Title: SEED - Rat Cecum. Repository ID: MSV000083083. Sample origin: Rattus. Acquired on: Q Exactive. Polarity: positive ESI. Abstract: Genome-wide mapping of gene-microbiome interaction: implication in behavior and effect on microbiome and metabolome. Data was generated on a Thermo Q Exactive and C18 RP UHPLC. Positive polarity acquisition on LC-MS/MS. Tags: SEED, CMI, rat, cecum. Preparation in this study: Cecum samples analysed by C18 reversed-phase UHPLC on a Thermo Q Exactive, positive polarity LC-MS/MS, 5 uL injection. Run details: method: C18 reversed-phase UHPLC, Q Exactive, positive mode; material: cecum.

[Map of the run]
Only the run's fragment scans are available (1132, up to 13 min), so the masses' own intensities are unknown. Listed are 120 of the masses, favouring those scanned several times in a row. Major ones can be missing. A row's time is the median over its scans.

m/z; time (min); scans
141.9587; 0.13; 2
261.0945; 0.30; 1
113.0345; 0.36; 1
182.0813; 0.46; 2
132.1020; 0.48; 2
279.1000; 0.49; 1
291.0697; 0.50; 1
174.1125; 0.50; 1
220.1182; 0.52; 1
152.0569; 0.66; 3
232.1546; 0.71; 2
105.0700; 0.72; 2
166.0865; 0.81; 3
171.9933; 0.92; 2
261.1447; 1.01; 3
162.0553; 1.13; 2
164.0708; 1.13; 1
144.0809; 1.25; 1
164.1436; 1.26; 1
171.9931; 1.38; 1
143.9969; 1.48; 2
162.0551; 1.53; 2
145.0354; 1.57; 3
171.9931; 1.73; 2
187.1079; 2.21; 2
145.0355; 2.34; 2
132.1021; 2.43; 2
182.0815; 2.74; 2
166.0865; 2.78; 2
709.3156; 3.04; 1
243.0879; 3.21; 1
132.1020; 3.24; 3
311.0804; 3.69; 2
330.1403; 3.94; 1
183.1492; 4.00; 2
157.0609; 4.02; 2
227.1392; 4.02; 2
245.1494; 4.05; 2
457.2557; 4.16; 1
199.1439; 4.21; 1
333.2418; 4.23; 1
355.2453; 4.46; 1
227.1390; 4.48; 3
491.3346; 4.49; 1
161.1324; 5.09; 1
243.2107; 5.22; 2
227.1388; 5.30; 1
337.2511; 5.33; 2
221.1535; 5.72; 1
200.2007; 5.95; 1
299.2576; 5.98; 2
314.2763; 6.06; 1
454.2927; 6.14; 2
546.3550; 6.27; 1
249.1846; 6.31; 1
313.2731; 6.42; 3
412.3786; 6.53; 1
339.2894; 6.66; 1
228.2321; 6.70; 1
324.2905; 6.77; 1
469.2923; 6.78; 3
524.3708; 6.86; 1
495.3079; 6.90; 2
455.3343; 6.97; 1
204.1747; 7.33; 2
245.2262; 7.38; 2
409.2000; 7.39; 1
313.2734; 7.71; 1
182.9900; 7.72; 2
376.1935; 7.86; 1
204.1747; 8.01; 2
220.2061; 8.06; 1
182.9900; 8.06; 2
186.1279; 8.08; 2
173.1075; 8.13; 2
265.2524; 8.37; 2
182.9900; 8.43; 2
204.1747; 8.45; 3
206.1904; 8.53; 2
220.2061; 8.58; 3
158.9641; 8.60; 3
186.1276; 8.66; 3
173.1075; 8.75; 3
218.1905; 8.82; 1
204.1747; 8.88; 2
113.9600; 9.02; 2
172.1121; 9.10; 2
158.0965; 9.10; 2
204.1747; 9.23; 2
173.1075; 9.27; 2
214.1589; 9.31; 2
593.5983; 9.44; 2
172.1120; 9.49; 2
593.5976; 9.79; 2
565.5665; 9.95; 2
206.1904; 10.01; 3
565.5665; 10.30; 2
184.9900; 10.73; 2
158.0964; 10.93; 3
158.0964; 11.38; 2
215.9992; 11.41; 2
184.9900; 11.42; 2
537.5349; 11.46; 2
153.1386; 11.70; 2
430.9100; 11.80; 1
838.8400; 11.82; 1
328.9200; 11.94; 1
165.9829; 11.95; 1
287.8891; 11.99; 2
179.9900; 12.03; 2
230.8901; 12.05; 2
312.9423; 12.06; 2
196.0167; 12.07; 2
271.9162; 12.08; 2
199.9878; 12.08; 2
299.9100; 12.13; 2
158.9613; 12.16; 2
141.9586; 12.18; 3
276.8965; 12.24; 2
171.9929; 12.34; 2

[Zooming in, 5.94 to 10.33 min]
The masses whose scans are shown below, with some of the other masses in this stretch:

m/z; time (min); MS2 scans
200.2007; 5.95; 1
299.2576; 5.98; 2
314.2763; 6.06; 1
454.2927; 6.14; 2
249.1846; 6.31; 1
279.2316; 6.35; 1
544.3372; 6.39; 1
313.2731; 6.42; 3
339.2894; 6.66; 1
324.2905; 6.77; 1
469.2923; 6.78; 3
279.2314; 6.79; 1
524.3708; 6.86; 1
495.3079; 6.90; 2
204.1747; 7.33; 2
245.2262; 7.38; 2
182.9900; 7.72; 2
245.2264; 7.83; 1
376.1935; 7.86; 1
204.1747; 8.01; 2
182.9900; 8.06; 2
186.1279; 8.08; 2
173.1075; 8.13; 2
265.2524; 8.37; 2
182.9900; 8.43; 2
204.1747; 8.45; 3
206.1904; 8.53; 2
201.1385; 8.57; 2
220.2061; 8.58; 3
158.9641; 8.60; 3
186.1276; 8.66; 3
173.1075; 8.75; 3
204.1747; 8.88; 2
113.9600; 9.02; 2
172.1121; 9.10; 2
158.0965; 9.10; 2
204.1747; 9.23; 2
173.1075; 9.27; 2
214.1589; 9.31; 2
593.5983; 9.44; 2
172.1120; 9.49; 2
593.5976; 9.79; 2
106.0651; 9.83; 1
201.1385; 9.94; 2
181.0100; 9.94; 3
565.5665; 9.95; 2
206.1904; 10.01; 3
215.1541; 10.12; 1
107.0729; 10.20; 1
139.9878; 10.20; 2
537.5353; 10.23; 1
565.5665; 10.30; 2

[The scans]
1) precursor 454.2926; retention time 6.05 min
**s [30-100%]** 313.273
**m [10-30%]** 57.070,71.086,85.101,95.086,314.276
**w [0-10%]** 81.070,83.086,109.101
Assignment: LPE 16:0, C21H44NO7P, [M+H]+; lysophosphatidylethanolamine by its class-specific fragments.
Assigned peaks:
  57.070: C4H9+
  71.086: C5H11+
  81.070: C6H9+
  83.086: C6H11+
  85.101: C6H13+
  95.086: C7H11+
  109.101: C8H13+
  313.273: C19H37O3+ loss of C2H8NO4P

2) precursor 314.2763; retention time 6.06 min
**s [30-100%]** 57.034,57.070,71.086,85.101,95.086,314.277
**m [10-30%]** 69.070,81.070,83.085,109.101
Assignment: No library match. No formula scored well. Small ions: 109.101 C8H13+, 95.086 C7H11+, 85.101 C6H13+, 83.085 C6H11+, 81.070 C6H9+, 71.086 C5H11+, 69.070 C5H9+, 57.070 C4H9+, 57.034 C3H5O+.

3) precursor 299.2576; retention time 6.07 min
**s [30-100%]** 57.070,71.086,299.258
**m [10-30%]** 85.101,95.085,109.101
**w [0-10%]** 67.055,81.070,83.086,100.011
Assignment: Ion formula C18H35O3+; adduct and structure open. (p = 1.00).
Assigned peaks:
  57.070: C4H9+
  67.055: C5H7+
  71.086: C5H11+
  81.070: C6H9+
  83.086: C6H11+
  85.101: C6H13+
  95.085: C7H11+
  109.101: C8H13+ loss of C10H22O3
  299.258: C18H35O3+ (precursor)

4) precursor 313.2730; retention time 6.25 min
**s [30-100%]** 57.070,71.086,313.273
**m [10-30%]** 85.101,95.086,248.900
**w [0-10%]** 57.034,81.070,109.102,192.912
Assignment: Ion formula C19H37O3+; adduct and structure open. (p = 1.00). Likely class: Glycerolipids. Possibly formed in the source.
Assigned peaks:
  57.034: C3H5O+
  57.070: C4H9+
  71.086: C5H11+
  81.070: C6H9+
  85.101: C6H13+
  95.086: C7H11+
  109.102: C8H13+
  313.273: C19H37O3+ (precursor)

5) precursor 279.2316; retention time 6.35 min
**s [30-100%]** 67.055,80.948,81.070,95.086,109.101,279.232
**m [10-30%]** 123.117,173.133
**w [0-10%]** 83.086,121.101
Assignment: Ion formula C18H31O2+; adduct and structure open. (p = 1.00).
Assigned peaks:
  67.055: C5H7+
  81.070: C6H9+ loss of C12H22O2
  83.086: C6H11+ loss of C12H20O2
  95.086: C7H11+ loss of C11H20O2
  109.101: C8H13+ loss of C10H18O2
  121.101: C9H13+ loss of C9H18O2
  123.117: C9H15+ loss of C9H16O2
  279.232: C18H31O2+ (precursor)

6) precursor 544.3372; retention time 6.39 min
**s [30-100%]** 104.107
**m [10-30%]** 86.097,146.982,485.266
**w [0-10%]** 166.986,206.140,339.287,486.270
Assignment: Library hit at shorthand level: LPC 18:1 | C26H52NO7P | [M+Na]+.
Assigned peaks:
  86.097: C5H12N+
  104.107: C5H14NO+
  146.982: C2H5NaO4P+
  339.287: C19H40NaO3+

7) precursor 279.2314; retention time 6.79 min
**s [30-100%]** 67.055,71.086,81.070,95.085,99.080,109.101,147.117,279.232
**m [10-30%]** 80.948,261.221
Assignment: Ion formula C18H31O2+; adduct and structure open. (p = 1.00). Likely class: Fatty Acyls. Possibly formed in the source.
Assigned peaks:
  67.055: C5H7+
  71.086: C5H11+
  81.070: C6H9+ loss of C12H22O2
  95.085: C7H11+ loss of C11H20O2
  99.080: C6H11O+ loss of C12H20O
  109.101: C8H13+ loss of C10H18O2
  147.117: C11H15+ loss of C7H16O2
  261.221: C18H29O+ loss of H2O
  279.232: C18H31O2+ (precursor)

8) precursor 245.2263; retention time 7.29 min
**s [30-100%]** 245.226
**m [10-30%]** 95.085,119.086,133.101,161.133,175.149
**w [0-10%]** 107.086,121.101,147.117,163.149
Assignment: Ion formula C18H29+; adduct and structure open. (p = 1.00).
Assigned peaks:
  95.085: C7H11+ loss of C11H18
  107.086: C8H11+ loss of C10H18
  119.086: C9H11+ loss of C9H18
  121.101: C9H13+ loss of C9H16
  133.101: C10H13+ loss of C8H16
  147.117: C11H15+ loss of C7H14
  161.133: C12H17+ loss of C6H12
  163.149: C12H19+ loss of C6H10
  175.149: C13H19+ loss of C5H10
  245.226: C18H29+ (precursor)

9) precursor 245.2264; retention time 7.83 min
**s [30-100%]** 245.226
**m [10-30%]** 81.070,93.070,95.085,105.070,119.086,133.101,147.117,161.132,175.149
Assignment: Ion formula C18H29+; adduct and structure open. (p = 1.00).
Assigned peaks:
  81.070: C6H9+ loss of C12H20
  93.070: C7H9+ loss of C11H20
  95.085: C7H11+ loss of C11H18
  105.070: C8H9+ loss of C10H20
  119.086: C9H11+ loss of C9H18
  133.101: C10H13+ loss of C8H16
  147.117: C11H15+ loss of C7H14
  161.132: C12H17+ loss of C6H12
  175.149: C13H19+ loss of C5H10
  245.226: C18H29+ (precursor)

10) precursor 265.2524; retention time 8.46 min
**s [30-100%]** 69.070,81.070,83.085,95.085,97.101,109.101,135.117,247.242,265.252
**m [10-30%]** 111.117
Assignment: [M+H-H2O]+ of FA 18:1, C18H34O2; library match, given at the level the spectrum supports. (fatty acid).
Assigned peaks:
  69.070: C5H9+ loss of C13H24O
  81.070: C6H9+ loss of C12H24O
  83.085: C6H11+ loss of C12H22O
  95.085: C7H11+ loss of C11H22O
  97.101: C7H13+ loss of C11H20O
  109.101: C8H13+ loss of C10H20O
  111.117: C8H15+ loss of C10H18O
  135.117: C10H15+ loss of C8H18O
  247.242: C18H31+ loss of H2O
  265.252: C18H33O+ (precursor)

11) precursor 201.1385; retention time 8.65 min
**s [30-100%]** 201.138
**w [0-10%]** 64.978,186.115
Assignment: Ion formula C13H17N2+; adduct and structure open. (p = 0.99).
Assigned peaks:
  186.115: C12H14N2+•
  201.138: C13H17N2+ (precursor)

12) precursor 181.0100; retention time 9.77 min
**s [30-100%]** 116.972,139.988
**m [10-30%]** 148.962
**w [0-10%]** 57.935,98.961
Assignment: Reads as inorganic or metal-containing ion. (p = 0.80)

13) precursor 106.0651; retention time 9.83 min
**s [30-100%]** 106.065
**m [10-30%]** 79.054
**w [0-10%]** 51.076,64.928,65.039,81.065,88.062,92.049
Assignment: C7H8N+; most likely C7H7N as [M+H]+. No structure assigned. (p = 0.87).
Ranked candidates for C7H7N [M+H]+:
  4-methylidenecyclopent-2-ene-1-carbonitrile, C=C1C=CC(C#N)C1: 11%
  5,6-dihydro-4H-cyclopenta[b]pyrrole, C1=CC2=C(CCC2)N=1: 8%
  cyclohexa-2,4-dien-1-ylidenemethanimine, N=C=C1C=CC=CC1: 5%
  hepta-2,4,6-trienenitrile, C=CC=CC=CC#N: 4%
  other: 72%
Assigned peaks:
  65.039: C5H5+ loss of C2H3N
  79.054: C6H7+ loss of HCN
  92.049: C6H6N+ loss of CH2
  106.065: C7H8N+ (precursor)

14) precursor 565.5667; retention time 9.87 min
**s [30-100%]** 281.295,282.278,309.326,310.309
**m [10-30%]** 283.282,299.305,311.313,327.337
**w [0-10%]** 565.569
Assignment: Likely N-[2-(hexadecanoylamino)ethyl]octadecanamide, CCCCCCCCCCCCCCCCCC(=O)NCCNC(=O)CCCCCCCCCCCCCCC or a close isomer (C36H72N2O2, [M+H]+). (p = 0.73). Likely class: Fatty Acyls.
Assigned peaks:
  281.295: C18H37N2+
  282.278: C18H36NO+
  299.305: C18H39N2O+
  309.326: C20H41N2+
  310.309: C20H40NO+
  327.337: C20H43N2O+
  565.569: C36H73N2O2+ (precursor)

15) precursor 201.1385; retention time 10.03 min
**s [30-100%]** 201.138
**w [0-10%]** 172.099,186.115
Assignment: C13H17N2+; most likely C13H16N2 as [M+H]+. No structure assigned. This scan alone may not settle the call. (p = 0.84).
Assigned peaks:
  172.099: C11H12N2+•
  186.115: C12H14N2+•
  201.138: C13H17N2+ (precursor)

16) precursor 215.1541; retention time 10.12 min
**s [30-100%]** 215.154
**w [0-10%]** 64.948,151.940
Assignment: Tentative composition C14H19N2+. This scan alone may not settle the call.

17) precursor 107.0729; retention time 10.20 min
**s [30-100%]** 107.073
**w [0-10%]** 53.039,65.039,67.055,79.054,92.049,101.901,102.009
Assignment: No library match. No formula scored well. Small ions: 92.049 C6H6N+, 79.054 C6H7+, 67.055 C5H7+, 65.039 C5H5+, 53.039 C4H5+.

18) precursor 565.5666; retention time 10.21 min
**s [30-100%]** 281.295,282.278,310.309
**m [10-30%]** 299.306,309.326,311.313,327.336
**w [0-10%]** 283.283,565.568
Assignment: Likely N-[2-(hexadecanoylamino)ethyl]octadecanamide, CCCCCCCCCCCCCCCCCC(=O)NCCNC(=O)CCCCCCCCCCCCCCC or a close isomer (C36H72N2O2, [M+H]+). (p = 0.73). Likely class: Fatty Acyls.
Assigned peaks:
  281.295: C18H37N2+
  282.278: C18H36NO+
  299.306: C18H39N2O+
  309.326: C20H41N2+
  310.309: C20H40NO+
  327.336: C20H43N2O+
  565.568: C36H73N2O2+ (precursor)

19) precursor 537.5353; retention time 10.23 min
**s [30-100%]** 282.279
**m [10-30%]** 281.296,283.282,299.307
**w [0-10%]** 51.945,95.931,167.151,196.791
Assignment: Tentatively N-[2-(hexadecanoylamino)ethyl]hexadecanamide, CCCCCCCCCCCCCCCC(=O)NCCNC(=O)CCCCCCCCCCCCCCC or a related isomer (C34H68N2O2, [M+H]+). (p = 0.67). Likely class: Fatty Acyls.
Assigned peaks:
  281.296: C18H37N2+
  282.279: C18H36NO+
  299.307: C18H39N2O+

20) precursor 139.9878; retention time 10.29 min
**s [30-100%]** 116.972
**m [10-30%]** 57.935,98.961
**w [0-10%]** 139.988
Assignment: Reads as inorganic or metal-containing ion. (p = 0.80)

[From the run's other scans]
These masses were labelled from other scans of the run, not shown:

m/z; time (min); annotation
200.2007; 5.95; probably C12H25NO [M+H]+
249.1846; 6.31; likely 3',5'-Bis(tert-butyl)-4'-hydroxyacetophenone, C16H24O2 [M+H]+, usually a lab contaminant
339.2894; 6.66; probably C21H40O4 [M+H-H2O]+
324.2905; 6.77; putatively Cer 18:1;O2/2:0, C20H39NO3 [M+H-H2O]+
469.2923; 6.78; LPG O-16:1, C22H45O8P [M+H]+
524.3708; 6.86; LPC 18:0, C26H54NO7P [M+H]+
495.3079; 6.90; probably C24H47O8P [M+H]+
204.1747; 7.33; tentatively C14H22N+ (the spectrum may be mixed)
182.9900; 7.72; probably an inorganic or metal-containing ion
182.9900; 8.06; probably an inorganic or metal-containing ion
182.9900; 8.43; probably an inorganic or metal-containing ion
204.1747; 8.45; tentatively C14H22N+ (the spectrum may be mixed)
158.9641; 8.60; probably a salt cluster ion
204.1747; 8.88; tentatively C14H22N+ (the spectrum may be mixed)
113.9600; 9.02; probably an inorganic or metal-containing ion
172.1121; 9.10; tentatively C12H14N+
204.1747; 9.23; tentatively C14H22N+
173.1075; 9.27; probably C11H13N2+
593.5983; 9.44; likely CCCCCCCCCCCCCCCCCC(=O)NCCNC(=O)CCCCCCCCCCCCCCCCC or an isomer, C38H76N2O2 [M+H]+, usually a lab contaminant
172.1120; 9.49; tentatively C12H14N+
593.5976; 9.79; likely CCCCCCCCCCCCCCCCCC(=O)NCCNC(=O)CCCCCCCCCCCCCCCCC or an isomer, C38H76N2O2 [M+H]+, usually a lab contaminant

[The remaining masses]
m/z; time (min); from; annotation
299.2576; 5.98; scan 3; C18H35O3+
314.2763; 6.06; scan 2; unlabelled
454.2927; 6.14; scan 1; LPE 16:0, C21H44NO7P [M+H]+
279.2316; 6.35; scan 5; C18H31O2+
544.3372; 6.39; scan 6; putatively LPC 18:1, C26H52NO7P [M+Na]+
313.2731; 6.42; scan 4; C19H37O3+
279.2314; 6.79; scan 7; C18H31O2+
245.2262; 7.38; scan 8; C18H29+
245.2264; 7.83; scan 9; C18H29+
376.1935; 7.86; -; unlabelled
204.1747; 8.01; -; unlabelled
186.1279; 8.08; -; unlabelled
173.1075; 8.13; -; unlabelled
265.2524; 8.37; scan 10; putatively FA 18:1, C18H34O2 [M+H-H2O]+
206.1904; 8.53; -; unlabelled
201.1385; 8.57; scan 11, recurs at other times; C13H17N2+ (perhaps background, or a peak's tail)
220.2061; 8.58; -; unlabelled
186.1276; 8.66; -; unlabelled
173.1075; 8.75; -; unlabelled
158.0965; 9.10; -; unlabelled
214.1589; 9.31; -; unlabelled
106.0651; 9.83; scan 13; probably C7H7N [M+H]+
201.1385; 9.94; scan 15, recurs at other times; probably C13H16N2 [M+H]+ (perhaps background, or a peak's tail)
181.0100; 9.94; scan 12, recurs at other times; probably an inorganic or metal-containing ion (perhaps background, or a peak's tail)
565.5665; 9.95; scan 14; likely N-[2-(hexadecanoylamino)ethyl]octadecanamide or an isomer, C36H72N2O2 [M+H]+, usually a lab contaminant
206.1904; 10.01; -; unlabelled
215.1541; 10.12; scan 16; tentatively C14H19N2+
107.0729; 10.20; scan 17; unlabelled
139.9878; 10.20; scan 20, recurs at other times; probably an inorganic or metal-containing ion (perhaps background, or a peak's tail)
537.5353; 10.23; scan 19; tentatively N-[2-(hexadecanoylamino)ethyl]hexadecanamide or an isomer, C34H68N2O2 [M+H]+, usually a lab contaminant
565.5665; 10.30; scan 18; likely N-[2-(hexadecanoylamino)ethyl]octadecanamide or an isomer, C36H72N2O2 [M+H]+, usually a lab contaminant